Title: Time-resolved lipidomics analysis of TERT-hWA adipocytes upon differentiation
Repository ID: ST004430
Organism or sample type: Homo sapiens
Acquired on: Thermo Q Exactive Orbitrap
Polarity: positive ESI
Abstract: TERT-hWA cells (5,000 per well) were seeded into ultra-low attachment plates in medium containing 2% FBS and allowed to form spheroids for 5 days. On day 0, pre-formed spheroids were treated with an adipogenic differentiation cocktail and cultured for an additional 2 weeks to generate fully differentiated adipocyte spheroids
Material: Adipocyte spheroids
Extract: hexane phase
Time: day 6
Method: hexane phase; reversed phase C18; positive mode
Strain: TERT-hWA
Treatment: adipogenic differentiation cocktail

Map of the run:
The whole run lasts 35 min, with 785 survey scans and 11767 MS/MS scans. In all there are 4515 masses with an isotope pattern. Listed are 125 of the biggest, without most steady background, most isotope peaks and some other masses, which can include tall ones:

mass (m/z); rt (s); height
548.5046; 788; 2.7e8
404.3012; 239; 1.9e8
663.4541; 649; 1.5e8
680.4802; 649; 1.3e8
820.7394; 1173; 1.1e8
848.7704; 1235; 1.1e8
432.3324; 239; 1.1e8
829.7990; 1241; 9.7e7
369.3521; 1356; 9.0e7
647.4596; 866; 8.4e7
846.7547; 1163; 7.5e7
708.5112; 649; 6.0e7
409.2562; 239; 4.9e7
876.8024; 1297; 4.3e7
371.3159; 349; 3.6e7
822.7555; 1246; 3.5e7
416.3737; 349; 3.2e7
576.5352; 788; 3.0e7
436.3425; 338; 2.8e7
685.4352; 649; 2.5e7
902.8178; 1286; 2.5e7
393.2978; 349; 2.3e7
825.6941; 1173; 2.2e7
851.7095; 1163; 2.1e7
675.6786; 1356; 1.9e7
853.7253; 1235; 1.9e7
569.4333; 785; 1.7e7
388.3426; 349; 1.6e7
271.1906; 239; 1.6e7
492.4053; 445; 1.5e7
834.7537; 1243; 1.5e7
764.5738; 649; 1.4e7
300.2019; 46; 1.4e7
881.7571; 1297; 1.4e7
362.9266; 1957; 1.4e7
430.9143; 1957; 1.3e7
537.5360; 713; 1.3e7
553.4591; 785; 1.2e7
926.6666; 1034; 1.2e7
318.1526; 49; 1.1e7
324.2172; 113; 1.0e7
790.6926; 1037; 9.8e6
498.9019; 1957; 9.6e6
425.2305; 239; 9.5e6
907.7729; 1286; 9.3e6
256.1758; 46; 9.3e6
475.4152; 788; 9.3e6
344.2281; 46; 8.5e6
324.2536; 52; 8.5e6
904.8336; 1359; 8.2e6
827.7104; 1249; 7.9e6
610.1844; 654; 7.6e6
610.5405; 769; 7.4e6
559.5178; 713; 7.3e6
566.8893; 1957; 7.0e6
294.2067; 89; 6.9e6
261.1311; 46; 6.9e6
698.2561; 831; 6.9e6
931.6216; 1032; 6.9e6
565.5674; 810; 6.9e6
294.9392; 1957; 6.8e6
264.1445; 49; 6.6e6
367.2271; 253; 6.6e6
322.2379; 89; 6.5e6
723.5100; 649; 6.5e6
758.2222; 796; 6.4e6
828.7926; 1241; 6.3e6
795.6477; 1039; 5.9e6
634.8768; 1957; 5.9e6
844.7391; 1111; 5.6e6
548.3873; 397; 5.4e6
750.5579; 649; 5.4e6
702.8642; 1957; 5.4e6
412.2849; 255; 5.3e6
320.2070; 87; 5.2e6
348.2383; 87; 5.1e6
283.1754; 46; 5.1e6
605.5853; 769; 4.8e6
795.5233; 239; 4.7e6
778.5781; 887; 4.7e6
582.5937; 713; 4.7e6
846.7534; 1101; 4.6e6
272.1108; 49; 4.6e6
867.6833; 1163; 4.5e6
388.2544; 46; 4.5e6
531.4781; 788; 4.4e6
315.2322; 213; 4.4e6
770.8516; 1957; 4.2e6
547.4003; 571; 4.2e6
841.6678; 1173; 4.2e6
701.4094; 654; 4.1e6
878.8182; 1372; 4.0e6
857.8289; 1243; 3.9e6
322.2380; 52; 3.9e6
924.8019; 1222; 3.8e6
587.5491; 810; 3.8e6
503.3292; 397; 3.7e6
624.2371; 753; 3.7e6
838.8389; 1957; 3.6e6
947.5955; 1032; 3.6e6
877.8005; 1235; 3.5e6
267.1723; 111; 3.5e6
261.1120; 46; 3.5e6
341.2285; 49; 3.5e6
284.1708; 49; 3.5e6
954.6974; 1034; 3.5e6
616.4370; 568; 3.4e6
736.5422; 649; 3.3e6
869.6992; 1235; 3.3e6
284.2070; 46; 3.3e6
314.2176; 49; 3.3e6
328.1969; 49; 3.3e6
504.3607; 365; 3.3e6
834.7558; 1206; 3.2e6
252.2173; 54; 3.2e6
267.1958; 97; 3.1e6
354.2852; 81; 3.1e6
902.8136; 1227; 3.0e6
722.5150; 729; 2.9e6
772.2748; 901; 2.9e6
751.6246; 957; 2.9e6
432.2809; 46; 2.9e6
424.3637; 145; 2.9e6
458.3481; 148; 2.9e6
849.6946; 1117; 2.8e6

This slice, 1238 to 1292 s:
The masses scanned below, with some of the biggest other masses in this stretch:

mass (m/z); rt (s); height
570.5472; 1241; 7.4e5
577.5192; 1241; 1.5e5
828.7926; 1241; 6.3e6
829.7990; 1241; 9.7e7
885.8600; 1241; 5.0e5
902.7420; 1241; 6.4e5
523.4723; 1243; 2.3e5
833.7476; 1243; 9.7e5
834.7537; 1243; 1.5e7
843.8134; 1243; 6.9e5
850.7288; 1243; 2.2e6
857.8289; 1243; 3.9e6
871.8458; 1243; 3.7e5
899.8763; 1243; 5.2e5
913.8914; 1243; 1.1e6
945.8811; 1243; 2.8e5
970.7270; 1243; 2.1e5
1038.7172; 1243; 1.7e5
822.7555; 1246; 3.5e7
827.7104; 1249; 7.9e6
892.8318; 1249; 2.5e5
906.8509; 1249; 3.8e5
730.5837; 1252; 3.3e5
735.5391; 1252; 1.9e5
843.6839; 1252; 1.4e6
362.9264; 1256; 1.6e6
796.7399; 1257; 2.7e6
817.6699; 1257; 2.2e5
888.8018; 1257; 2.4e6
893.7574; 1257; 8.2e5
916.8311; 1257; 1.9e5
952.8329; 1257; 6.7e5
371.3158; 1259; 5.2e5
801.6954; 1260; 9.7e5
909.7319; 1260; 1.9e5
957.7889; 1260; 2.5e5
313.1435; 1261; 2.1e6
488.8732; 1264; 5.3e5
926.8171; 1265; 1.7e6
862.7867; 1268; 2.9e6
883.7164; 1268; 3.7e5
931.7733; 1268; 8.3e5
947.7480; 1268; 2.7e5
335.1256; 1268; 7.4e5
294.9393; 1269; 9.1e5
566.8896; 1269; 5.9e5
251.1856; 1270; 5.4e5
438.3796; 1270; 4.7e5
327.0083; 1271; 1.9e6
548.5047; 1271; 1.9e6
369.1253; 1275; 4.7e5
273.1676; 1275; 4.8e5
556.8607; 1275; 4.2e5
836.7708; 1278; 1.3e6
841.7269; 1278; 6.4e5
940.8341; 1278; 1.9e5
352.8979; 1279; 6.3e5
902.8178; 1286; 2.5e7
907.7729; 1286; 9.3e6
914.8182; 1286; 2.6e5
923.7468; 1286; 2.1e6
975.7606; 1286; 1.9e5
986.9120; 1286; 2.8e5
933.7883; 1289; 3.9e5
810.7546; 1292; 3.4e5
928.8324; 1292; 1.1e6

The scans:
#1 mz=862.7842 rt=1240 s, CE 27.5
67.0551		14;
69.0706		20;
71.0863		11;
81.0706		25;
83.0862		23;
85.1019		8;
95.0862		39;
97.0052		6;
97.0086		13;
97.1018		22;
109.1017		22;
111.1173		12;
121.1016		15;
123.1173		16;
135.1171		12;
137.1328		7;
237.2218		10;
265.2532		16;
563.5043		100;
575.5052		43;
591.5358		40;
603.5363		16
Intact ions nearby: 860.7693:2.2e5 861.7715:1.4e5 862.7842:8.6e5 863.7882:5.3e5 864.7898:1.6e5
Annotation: Level 3: TG 51:2 | C54H100O6 | [M+NH4]+.
Peak formulas, by exact mass: m/z 67.0551 C5H7+ | m/z 69.0706 C5H9+ | m/z 71.0863 C5H11+ | m/z 81.0706 C6H9+ | m/z 83.0862 C6H11+ | m/z 85.1019 C6H13+ | m/z 95.0862 C7H11+ | m/z 97.1018 C7H13+ | m/z 109.1017 C8H13+ | m/z 111.1173 C8H15+ | m/z 121.1016 C9H13+ | m/z 123.1173 C9H15+ | m/z 135.1171 C10H15+ | m/z 137.1328 C10H17+ | m/z 237.2218 C16H29O+ | m/z 265.2532 C18H33O+ | m/z 563.5043 C36H67O4+ | m/z 575.5052 C37H67O4+ | m/z 591.5358 C38H71O4+ | m/z 603.5363 C39H71O4+

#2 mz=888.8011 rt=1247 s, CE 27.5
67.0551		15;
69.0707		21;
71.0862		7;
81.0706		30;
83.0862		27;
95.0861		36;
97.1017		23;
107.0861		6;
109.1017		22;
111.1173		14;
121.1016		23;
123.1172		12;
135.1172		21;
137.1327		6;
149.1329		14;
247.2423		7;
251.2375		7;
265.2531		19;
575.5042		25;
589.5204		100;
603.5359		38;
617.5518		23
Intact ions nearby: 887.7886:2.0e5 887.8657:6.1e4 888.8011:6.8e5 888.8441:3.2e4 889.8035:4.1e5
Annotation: [M+NH4]+ of TG 53:3, C56H102O6 (rule-based lipid annotation).
Peak formulas, by exact mass: m/z 67.0551 C5H7+ | m/z 69.0707 C5H9+ | m/z 71.0862 C5H11+ | m/z 81.0706 C6H9+ | m/z 83.0862 C6H11+ | m/z 95.0861 C7H11+ | m/z 97.1017 C7H13+ | m/z 107.0861 C8H11+ | m/z 109.1017 C8H13+ | m/z 111.1173 C8H15+ | m/z 121.1016 C9H13+ | m/z 123.1172 C9H15+ | m/z 135.1172 C10H15+ | m/z 137.1327 C10H17+ | m/z 149.1329 C11H17+ | m/z 247.2423 C18H31+ | m/z 251.2375 C17H31O+ | m/z 265.2531 C18H33O+ | m/z 575.5042 C37H67O4+ | m/z 589.5204 C38H69O4+ | m/z 603.5359 C39H71O4+ | m/z 617.5518 C40H73O4+

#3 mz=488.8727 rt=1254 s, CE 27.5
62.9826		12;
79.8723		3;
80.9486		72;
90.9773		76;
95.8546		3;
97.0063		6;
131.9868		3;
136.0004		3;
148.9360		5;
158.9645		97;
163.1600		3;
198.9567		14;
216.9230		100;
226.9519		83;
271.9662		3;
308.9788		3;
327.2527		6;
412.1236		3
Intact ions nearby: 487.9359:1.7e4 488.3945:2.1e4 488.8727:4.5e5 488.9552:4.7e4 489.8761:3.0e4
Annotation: Reads as inorganic or metal-containing ion. Confidence 0.80.

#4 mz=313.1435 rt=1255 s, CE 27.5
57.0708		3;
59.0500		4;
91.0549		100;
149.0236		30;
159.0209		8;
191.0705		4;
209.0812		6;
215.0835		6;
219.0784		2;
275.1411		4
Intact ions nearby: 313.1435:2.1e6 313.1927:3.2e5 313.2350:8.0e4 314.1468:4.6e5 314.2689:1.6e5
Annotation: Likely Benzyl butyl phthalate, CCCCOC(=O)c1ccccc1C(=O)OCc1ccccc1 or a close isomer (C19H20O4, [M+H]+). Confidence 0.83.
Peak formulas, by exact mass: m/z 91.0549 C7H7+ | m/z 149.0236 C8H5O3+ | m/z 191.0705 C11H11O3+ | m/z 209.0812 C11H13O4+

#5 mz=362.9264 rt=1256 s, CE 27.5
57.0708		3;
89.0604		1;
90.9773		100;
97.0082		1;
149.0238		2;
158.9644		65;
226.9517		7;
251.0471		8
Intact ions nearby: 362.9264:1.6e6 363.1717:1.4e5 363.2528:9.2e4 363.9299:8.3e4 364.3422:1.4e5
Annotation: Reads as salt cluster ion. Confidence 0.94.

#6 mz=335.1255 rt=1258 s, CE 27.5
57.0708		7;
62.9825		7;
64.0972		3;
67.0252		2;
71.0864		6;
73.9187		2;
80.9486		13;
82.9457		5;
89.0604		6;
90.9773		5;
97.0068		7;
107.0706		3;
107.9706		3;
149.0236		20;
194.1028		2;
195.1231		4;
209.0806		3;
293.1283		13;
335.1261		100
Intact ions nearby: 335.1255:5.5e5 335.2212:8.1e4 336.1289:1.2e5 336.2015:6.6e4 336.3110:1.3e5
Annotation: The ion is C19H20NaO4+. This ion alone may not settle the call.

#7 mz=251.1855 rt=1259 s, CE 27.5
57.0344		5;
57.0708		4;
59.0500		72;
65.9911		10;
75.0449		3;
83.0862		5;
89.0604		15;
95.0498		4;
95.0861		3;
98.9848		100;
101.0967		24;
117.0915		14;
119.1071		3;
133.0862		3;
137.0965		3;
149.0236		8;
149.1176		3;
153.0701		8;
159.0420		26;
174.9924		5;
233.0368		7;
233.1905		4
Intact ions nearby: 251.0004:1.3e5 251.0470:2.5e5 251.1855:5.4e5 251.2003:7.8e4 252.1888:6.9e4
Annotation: C12H27O5+; most likely C12H26O5 as [M+H]+. No structure assigned. The spectrum may be mixed.

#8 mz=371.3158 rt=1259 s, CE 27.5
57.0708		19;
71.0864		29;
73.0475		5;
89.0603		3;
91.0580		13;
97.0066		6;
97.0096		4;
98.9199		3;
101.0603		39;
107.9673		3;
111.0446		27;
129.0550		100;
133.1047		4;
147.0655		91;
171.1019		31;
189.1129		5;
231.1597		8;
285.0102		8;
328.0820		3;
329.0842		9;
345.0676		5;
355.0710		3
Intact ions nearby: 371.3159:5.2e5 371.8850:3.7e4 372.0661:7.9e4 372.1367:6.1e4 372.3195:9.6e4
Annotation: Tentatively Di(2-ethylhexyl) adipate, CCCCC(CC)COC(=O)CCCCC(=O)OCC(CC)CCCC (C22H42O4, [M+H]+). Confidence 0.67. Likely class: Fatty Acyls.
Possible structures for C22H42O4 [M+H]+ (probability): Di(2-ethylhexyl) adipate, CCCCC(CC)COC(=O)CCCCC(=O)OCC(CC)CCCC (0.67) | Dioctyl adipate, CCCCCCCCOC(=O)CCCCC(=O)OCCCCCCCC (0.08) | something else (0.25)
Peak formulas, by exact mass: m/z 57.0708 C4H9+ | m/z 71.0864 C5H11+ | m/z 101.0603 C5H9O2+ | m/z 111.0446 C6H7O2+ | m/z 129.0550 C6H9O3+ | m/z 147.0655 C6H11O4+ | m/z 171.1019 C9H15O3+ | m/z 189.1129 C9H17O4+ | m/z 231.1597 C12H23O4+

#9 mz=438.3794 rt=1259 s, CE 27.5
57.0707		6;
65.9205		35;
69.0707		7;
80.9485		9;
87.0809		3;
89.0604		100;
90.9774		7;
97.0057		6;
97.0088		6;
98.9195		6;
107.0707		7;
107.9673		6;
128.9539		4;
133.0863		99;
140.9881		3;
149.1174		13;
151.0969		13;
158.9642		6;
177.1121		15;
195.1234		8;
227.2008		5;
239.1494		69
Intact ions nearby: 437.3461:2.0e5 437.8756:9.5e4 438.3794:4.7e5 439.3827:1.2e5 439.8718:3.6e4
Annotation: C23H52NO6+; most likely C23H48O6 as [M+NH4]+. No structure assigned. Confidence 0.86. Likely class: Organooxygen compounds.
Possible structures for C23H48O6 [M+NH4]+ (probability): 2-[2-[2-[2-(2-tridecoxyethoxy)ethoxy]ethoxy]ethoxy]ethanol, CCCCCCCCCCCCCOCCOCCOCCOCCOCCO (0.13) | CCCCCCCCCCCC(C)OCCOCCOCCOCCOCCO (in silico) (0.08) | CCCCCCCC(CCCCC)OCCOCCOCCOCCOCCO (0.03) | something else (0.76)
Peak formulas, by exact mass: m/z 57.0707 C4H9+ | m/z 69.0707 C5H9+ | m/z 107.0707 C4H11O3+ | m/z 149.1174 C7H17O3+ | m/z 151.0969 C6H15O4+ | m/z 195.1234 C8H19O5+ | m/z 227.2008 C14H27O2+ | m/z 239.1494 C10H23O6+

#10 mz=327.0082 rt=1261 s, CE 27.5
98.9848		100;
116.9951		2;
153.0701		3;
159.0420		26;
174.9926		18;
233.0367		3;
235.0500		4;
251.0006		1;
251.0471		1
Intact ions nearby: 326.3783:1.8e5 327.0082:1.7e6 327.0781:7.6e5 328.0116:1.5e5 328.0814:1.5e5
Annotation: Ion formula probably C9H19Cl3O4P+.

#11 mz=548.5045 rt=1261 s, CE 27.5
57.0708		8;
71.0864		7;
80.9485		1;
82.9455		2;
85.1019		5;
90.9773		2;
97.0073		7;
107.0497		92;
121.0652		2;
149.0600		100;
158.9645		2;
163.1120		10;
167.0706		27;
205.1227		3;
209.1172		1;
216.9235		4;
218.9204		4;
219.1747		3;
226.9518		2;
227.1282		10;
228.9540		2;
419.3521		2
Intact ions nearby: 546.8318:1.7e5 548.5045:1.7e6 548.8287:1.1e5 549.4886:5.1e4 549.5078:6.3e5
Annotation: Likely Irganox 1076, CCCCCCCCCCCCCCCCCCOC(=O)CCc1cc(C(C)(C)C)c(O)c(C(C)(C)C)c1 or a close isomer (C35H62O3, [M+NH4]+). Confidence 0.83.
Peak formulas, by exact mass: m/z 57.0708 C4H9+ | m/z 71.0864 C5H11+ | m/z 85.1019 C6H13+ | m/z 107.0497 C7H7O+ | m/z 149.0600 C9H9O2+ | m/z 163.1120 C11H15O+ | m/z 167.0706 C9H11O3+

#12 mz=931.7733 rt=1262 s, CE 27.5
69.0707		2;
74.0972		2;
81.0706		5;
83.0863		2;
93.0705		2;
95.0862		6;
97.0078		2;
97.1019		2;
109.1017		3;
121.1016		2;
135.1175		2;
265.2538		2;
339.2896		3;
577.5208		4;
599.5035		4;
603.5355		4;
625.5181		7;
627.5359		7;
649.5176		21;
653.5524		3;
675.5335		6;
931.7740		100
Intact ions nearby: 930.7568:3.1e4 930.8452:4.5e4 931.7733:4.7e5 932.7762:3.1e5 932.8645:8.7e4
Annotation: C59H104NaO6+; most likely C59H104O6 as [M+Na]+. No structure assigned. Confidence 0.94. Likely class: Glycerolipids.
Peak formulas, by exact mass: m/z 69.0707 C5H9+ | m/z 81.0706 C6H9+ | m/z 83.0863 C6H11+ | m/z 93.0705 C7H9+ | m/z 95.0862 C7H11+ | m/z 97.1019 C7H13+ | m/z 109.1017 C8H13+ | m/z 121.1016 C9H13+ | m/z 135.1175 C10H15+ | m/z 265.2538 C18H33O+ | m/z 339.2896 C21H39O3+ | m/z 577.5208 C37H69O4+ | m/z 625.5181 C39H70NaO4+ | m/z 649.5176 C41H70NaO4+ | m/z 653.5524 C43H73O4+ | m/z 675.5335 C43H72NaO4+ | m/z 931.7740 C59H104NaO6+ precursor

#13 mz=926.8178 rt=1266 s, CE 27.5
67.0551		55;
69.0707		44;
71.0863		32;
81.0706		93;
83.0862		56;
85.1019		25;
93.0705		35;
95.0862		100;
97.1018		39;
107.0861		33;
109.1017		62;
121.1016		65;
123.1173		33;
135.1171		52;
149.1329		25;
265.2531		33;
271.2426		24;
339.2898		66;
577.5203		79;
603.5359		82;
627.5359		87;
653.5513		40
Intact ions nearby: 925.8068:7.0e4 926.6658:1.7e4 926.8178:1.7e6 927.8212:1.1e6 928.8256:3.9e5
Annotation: Appears at about the same time as scan 12, and together they fit one molecule, C59H104O6, as [M+Na]+ there and [M+NH4]+ here. Lipid: TG 56:5 (C59H104O6, [M+NH4]+). Sum composition; the individual chains are not resolved.
Peak formulas, by exact mass: m/z 67.0551 C5H7+ | m/z 69.0707 C5H9+ | m/z 71.0863 C5H11+ | m/z 81.0706 C6H9+ | m/z 83.0862 C6H11+ | m/z 85.1019 C6H13+ | m/z 93.0705 C7H9+ | m/z 95.0862 C7H11+ | m/z 97.1018 C7H13+ | m/z 107.0861 C8H11+ | m/z 109.1017 C8H13+ | m/z 121.1016 C9H13+ | m/z 123.1173 C9H15+ | m/z 135.1171 C10H15+ | m/z 149.1329 C11H17+ | m/z 265.2531 C18H33O+ | m/z 271.2426 C20H31+ | m/z 339.2898 C21H39O3+ | m/z 577.5203 C37H69O4+ | m/z 603.5359 C39H71O4+ | m/z 627.5359 C41H71O4+ | m/z 653.5513 C43H73O4+

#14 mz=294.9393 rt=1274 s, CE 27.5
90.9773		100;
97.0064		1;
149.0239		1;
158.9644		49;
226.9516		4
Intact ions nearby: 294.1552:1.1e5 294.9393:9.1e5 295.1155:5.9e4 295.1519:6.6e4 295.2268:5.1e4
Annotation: Reads as salt cluster ion. Confidence 0.80.

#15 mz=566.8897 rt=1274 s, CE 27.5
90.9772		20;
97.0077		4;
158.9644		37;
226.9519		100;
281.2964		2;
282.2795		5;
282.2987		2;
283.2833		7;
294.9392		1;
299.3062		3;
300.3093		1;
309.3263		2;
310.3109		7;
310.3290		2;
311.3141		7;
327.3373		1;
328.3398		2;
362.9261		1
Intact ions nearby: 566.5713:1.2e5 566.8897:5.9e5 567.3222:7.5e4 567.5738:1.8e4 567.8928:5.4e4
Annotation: Reads as salt cluster ion. Confidence 0.82.

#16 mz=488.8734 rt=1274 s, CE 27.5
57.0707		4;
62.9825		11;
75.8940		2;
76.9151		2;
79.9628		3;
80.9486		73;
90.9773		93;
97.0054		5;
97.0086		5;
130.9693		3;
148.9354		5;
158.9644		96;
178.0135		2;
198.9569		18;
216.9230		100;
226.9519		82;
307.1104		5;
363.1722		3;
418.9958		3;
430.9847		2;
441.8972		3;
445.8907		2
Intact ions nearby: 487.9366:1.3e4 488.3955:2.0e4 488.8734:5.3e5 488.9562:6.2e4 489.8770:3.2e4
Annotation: Reads as inorganic or metal-containing ion. Confidence 0.80.

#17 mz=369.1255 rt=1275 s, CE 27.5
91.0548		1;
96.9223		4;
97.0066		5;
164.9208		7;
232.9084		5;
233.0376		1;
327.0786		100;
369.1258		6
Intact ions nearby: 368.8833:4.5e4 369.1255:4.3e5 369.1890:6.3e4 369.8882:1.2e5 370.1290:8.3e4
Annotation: Tentatively 2-Isopropylphenyl diphenyl phosphate, CC(C)c1ccccc1OP(=O)(Oc1ccccc1)Oc1ccccc1 (C21H21O4P, [M+H]+). Confidence 0.56. Likely class: Organic phosphoric acids and derivatives.
Possible structures for C21H21O4P [M+H]+ (probability): 2-Isopropylphenyl diphenyl phosphate, CC(C)c1ccccc1OP(=O)(Oc1ccccc1)Oc1ccccc1 (0.56) | diphenyl (4-propan-2-ylphenyl) phosphate, CC(C)c1ccc(OP(=O)(Oc2ccccc2)Oc2ccccc2)cc1 (0.16) | something else (0.28)
Peak formulas, by exact mass: m/z 327.0786 C18H16O4P+ | m/z 369.1258 C21H22O4P+ precursor

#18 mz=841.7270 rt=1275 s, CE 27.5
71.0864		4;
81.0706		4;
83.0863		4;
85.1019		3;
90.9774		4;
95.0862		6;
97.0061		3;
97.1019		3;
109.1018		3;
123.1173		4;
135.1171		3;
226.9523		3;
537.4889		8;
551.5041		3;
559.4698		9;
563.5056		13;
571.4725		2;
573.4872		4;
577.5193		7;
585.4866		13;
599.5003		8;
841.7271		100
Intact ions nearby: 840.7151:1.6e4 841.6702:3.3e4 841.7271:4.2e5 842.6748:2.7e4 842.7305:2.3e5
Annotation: C52H98NaO6+; most likely C52H98O6 as [M+Na]+. No structure assigned. Confidence 0.90. Likely class: Glycerolipids.
Peak formulas, by exact mass: m/z 71.0864 C5H11+ | m/z 81.0706 C6H9+ | m/z 83.0863 C6H11+ | m/z 85.1019 C6H13+ | m/z 95.0862 C7H11+ | m/z 97.1019 C7H13+ | m/z 109.1018 C8H13+ | m/z 123.1173 C9H15+ | m/z 135.1171 C10H15+ | m/z 537.4889 C34H65O4+ | m/z 559.4698 C34H64NaO4+ | m/z 563.5056 C36H67O4+ | m/z 571.4725 C35H64NaO4+ | m/z 573.4872 C35H66NaO4+ | m/z 585.4866 C36H66NaO4+ | m/z 841.7271 C52H98NaO6+ precursor

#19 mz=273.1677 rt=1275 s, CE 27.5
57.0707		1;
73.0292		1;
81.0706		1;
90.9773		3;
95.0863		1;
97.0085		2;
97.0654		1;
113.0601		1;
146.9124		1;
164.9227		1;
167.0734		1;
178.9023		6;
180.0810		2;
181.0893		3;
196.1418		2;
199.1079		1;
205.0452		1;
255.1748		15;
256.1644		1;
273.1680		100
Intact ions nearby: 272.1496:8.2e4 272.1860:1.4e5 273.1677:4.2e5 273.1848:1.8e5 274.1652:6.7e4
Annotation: The ion is C12H26NaO5+. This ion alone may not settle the call.

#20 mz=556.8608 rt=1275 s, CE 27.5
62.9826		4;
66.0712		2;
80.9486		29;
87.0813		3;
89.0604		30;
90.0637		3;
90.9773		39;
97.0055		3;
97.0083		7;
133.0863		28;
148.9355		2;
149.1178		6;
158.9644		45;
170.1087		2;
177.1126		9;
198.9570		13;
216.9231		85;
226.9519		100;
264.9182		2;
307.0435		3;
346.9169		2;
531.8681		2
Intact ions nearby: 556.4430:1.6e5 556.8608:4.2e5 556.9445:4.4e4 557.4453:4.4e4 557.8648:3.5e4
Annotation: Reads as inorganic or metal-containing ion. Confidence 0.80.

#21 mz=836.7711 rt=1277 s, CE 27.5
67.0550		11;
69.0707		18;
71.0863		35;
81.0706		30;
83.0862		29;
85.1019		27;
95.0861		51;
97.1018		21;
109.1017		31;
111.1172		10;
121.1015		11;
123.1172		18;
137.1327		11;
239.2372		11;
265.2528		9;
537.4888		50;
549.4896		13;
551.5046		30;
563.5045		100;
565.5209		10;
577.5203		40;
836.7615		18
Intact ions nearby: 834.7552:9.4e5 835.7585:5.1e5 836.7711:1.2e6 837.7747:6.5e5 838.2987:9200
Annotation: Comes out with scan 18, and the two masses fit one molecule, C52H98O6, as [M+Na]+ there and [M+NH4]+ here. [M+NH4]+ of TG 49:1, C52H98O6 (rule-based lipid annotation). Only the total of carbons and double bonds is known.
Peak formulas, by exact mass: m/z 67.0550 C5H7+ | m/z 69.0707 C5H9+ | m/z 71.0863 C5H11+ | m/z 81.0706 C6H9+ | m/z 83.0862 C6H11+ | m/z 85.1019 C6H13+ | m/z 95.0861 C7H11+ | m/z 97.1018 C7H13+ | m/z 109.1017 C8H13+ | m/z 111.1172 C8H15+ | m/z 121.1015 C9H13+ | m/z 123.1172 C9H15+ | m/z 137.1327 C10H17+ | m/z 239.2372 C16H31O+ | m/z 265.2528 C18H33O+ | m/z 537.4888 C34H65O4+ | m/z 549.4896 C35H65O4+ | m/z 551.5046 C35H67O4+ | m/z 563.5045 C36H67O4+ | m/z 565.5209 C36H69O4+ | m/z 577.5203 C37H69O4+

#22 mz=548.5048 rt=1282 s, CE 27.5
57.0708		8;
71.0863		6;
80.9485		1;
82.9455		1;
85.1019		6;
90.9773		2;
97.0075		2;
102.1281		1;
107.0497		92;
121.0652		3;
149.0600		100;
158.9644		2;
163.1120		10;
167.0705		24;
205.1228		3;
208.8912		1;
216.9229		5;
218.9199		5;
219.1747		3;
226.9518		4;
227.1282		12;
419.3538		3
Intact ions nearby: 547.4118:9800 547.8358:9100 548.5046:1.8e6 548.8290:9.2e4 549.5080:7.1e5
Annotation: Likely Irganox 1076, CCCCCCCCCCCCCCCCCCOC(=O)CCc1cc(C(C)(C)C)c(O)c(C(C)(C)C)c1 or a close isomer (C35H62O3, [M+NH4]+). Confidence 0.83. Likely class: Fatty Acyls.
Peak formulas, by exact mass: m/z 57.0708 C4H9+ | m/z 71.0863 C5H11+ | m/z 85.1019 C6H13+ | m/z 107.0497 C7H7O+ | m/z 149.0600 C9H9O2+ | m/z 163.1120 C11H15O+ | m/z 167.0705 C9H11O3+

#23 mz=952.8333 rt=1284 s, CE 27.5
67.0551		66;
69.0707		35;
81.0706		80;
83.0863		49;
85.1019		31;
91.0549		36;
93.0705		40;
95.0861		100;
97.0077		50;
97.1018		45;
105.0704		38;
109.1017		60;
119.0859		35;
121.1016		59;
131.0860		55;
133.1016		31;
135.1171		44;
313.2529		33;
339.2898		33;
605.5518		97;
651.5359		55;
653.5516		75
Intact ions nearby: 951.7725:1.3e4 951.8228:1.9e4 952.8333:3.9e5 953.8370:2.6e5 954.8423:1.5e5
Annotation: Level 3: TG 58:6 | C61H106O6 | [M+NH4]+.
Peak formulas, by exact mass: m/z 67.0551 C5H7+ | m/z 69.0707 C5H9+ | m/z 81.0706 C6H9+ | m/z 83.0863 C6H11+ | m/z 85.1019 C6H13+ | m/z 91.0549 C7H7+ | m/z 93.0705 C7H9+ | m/z 95.0861 C7H11+ | m/z 97.1018 C7H13+ | m/z 105.0704 C8H9+ | m/z 109.1017 C8H13+ | m/z 119.0859 C9H11+ | m/z 121.1016 C9H13+ | m/z 131.0860 C10H11+ | m/z 133.1016 C10H13+ | m/z 135.1171 C10H15+ | m/z 313.2529 C22H33O+ | m/z 339.2898 C21H39O3+ | m/z 605.5518 C39H73O4+ | m/z 651.5359 C43H71O4+ | m/z 653.5516 C43H73O4+

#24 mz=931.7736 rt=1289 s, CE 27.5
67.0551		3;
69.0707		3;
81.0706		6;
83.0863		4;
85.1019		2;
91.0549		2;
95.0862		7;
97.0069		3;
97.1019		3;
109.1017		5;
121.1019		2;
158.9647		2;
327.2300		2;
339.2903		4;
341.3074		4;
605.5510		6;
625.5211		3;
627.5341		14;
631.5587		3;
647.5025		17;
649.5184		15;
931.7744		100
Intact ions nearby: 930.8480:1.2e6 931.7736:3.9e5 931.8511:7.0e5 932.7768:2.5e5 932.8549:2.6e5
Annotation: This mass peaks at the same time as that of scan 13, and the two masses fit one molecule, C59H104O6, as [M+NH4]+ there and [M+Na]+ here. That would make the ion C59H104NaO6+.
Peak formulas, by exact mass: m/z 67.0551 C5H7+ | m/z 69.0707 C5H9+ | m/z 81.0706 C6H9+ | m/z 83.0863 C6H11+ | m/z 85.1019 C6H13+ | m/z 91.0549 C7H7+ | m/z 95.0862 C7H11+ | m/z 97.1019 C7H13+ | m/z 109.1017 C8H13+ | m/z 121.1019 C9H13+ | m/z 327.2300 C20H32NaO2+ | m/z 339.2903 C21H39O3+ | m/z 625.5211 C41H69O4+ | m/z 627.5341 C39H72NaO4+ | m/z 647.5025 C41H68NaO4+ | m/z 649.5184 C41H70NaO4+ | m/z 931.7744 C59H104NaO6+ precursor

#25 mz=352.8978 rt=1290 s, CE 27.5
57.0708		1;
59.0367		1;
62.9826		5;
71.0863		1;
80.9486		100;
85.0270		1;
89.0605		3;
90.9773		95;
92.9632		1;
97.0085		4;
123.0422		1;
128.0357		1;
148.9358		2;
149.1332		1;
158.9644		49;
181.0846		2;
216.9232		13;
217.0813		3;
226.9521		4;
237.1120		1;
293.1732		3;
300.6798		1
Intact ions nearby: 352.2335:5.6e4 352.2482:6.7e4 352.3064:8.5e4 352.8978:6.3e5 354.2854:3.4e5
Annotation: Reads as inorganic or metal-containing ion. Confidence 0.80.

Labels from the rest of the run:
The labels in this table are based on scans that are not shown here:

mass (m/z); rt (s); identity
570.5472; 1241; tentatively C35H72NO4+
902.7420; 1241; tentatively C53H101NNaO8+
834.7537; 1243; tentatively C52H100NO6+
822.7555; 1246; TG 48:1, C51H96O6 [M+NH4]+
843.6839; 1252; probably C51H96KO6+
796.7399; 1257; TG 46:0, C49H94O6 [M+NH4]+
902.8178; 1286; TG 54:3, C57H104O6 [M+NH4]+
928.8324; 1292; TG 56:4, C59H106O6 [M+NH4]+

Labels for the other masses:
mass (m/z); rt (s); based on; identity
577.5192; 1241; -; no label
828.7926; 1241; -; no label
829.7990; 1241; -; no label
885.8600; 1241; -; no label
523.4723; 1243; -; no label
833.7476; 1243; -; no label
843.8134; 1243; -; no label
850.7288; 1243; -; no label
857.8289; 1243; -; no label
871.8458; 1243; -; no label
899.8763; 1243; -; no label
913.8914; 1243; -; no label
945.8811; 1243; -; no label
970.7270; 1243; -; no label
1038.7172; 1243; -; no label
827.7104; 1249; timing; probably [M+Na]+ of the molecule that gives 822.7555 (TG 48:1)
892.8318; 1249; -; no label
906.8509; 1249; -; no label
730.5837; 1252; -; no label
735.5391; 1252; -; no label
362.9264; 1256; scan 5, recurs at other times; probably a salt cluster ion (perhaps background, or a peak's tail)
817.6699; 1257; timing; probably [M+K]+ of the molecule that gives 796.7399 (TG 46:0)
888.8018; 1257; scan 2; TG 53:3, C56H102O6 [M+NH4]+
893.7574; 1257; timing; probably [M+Na]+ of the molecule that gives 888.8018 (TG 53:3)
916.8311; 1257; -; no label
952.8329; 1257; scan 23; TG 58:6, C61H106O6 [M+NH4]+
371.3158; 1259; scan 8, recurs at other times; tentatively Di(2-ethylhexyl) adipate, C22H42O4 [M+H]+, usually a lab contaminant (perhaps background, or a peak's tail)
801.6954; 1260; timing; probably [M+Na]+ of the molecule that gives 796.7399 (TG 46:0)
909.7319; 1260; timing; probably [M+K]+ of the molecule that gives 888.8018 (TG 53:3)
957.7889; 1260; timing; probably [M+Na]+ of the molecule that gives 952.8329 (TG 58:6)
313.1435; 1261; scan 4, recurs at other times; likely Benzyl butyl phthalate or an isomer, C19H20O4 [M+H]+, usually a lab contaminant (perhaps background, or a peak's tail)
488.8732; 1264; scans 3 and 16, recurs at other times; probably an inorganic or metal-containing ion (perhaps background, or a peak's tail)
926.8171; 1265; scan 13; TG 56:5, C59H104O6 [M+NH4]+
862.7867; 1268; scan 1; TG 51:2, C54H100O6 [M+NH4]+
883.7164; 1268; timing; probably [M+K]+ of the molecule that gives 862.7867 (TG 51:2)
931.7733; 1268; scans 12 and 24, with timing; probably [M+Na]+ of the molecule that gives 926.8171 (TG 56:5)
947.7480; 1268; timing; probably [M+K]+ of the molecule that gives 926.8171 (TG 56:5)
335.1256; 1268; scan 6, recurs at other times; probably C19H20NaO4+ (perhaps background, or a peak's tail)
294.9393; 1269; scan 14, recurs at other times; probably a salt cluster ion (perhaps background, or a peak's tail)
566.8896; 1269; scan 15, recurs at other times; probably a salt cluster ion (perhaps background, or a peak's tail)
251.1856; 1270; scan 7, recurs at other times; probably C12H26O5 [M+H]+ (the spectrum may be mixed) (perhaps background, or a peak's tail)
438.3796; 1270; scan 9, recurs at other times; probably C23H48O6 [M+NH4]+ (perhaps background, or a peak's tail)
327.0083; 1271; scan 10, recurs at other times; tentatively C9H19Cl3O4P+ (perhaps background, or a peak's tail)
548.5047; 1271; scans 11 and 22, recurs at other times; likely Irganox 1076 or an isomer, C35H62O3 [M+NH4]+, usually a lab contaminant (perhaps background, or a peak's tail)
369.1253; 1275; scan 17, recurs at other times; tentatively 2-Isopropylphenyl diphenyl phosphate, C21H21O4P [M+H]+, usually a lab contaminant (perhaps background, or a peak's tail)
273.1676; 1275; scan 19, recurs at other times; probably C12H26NaO5+ (perhaps background, or a peak's tail)
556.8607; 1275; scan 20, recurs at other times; probably an inorganic or metal-containing ion (perhaps background, or a peak's tail)
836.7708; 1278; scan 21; TG 49:1, C52H98O6 [M+NH4]+
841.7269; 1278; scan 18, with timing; probably [M+Na]+ of the molecule that gives 836.7708 (TG 49:1)
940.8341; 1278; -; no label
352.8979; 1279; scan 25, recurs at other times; probably an inorganic or metal-containing ion (perhaps background, or a peak's tail)
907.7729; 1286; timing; probably [M+Na]+ of the molecule that gives 902.8178 (TG 54:3)
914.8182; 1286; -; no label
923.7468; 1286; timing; probably [M+K]+ of the molecule that gives 902.8178 (TG 54:3)
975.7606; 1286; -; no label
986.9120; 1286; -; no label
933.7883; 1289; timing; probably [M+Na]+ of the molecule that gives 928.8324 (TG 56:4)
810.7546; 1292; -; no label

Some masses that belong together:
- At 1246 s, 2 masses probably come from one molecule, TG 48:1 (C51H96O6): 822.7555 [M+NH4]+ and 827.7104 [M+Na]+.
- At 1257 s, 3 masses probably come from one molecule, TG 53:3 (C56H102O6): 888.8018 [M+NH4]+, 893.7574 [M+Na]+ and 909.7319 [M+K]+.
- At 1257 s, 2 masses probably come from one molecule, TG 58:6 (C61H106O6): 952.8329 [M+NH4]+ and 957.7889 [M+Na]+.
- At 1257 s, 3 masses probably come from one molecule, TG 46:0 (C49H94O6): 796.7399 [M+NH4]+, 801.6954 [M+Na]+ and 817.6699 [M+K]+.
- At 1265 s, 3 masses probably come from one molecule, TG 56:5 (C59H104O6): 926.8171 [M+NH4]+, 931.7733 [M+Na]+ and 947.7480 [M+K]+.
- At 1268 s, 2 masses probably come from one molecule, TG 51:2 (C54H100O6): 862.7867 [M+NH4]+ and 883.7164 [M+K]+.
- At 1278 s, 2 masses probably come from one molecule, TG 49:1 (C52H98O6): 836.7708 [M+NH4]+ and 841.7269 [M+Na]+.
- At 1286 s, 3 masses probably come from one molecule, TG 54:3 (C57H104O6): 902.8178 [M+NH4]+, 907.7729 [M+Na]+ and 923.7468 [M+K]+.
- At 1292 s, 2 masses probably come from one molecule, TG 56:4 (C59H106O6): 928.8324 [M+NH4]+ and 933.7883 [M+Na]+.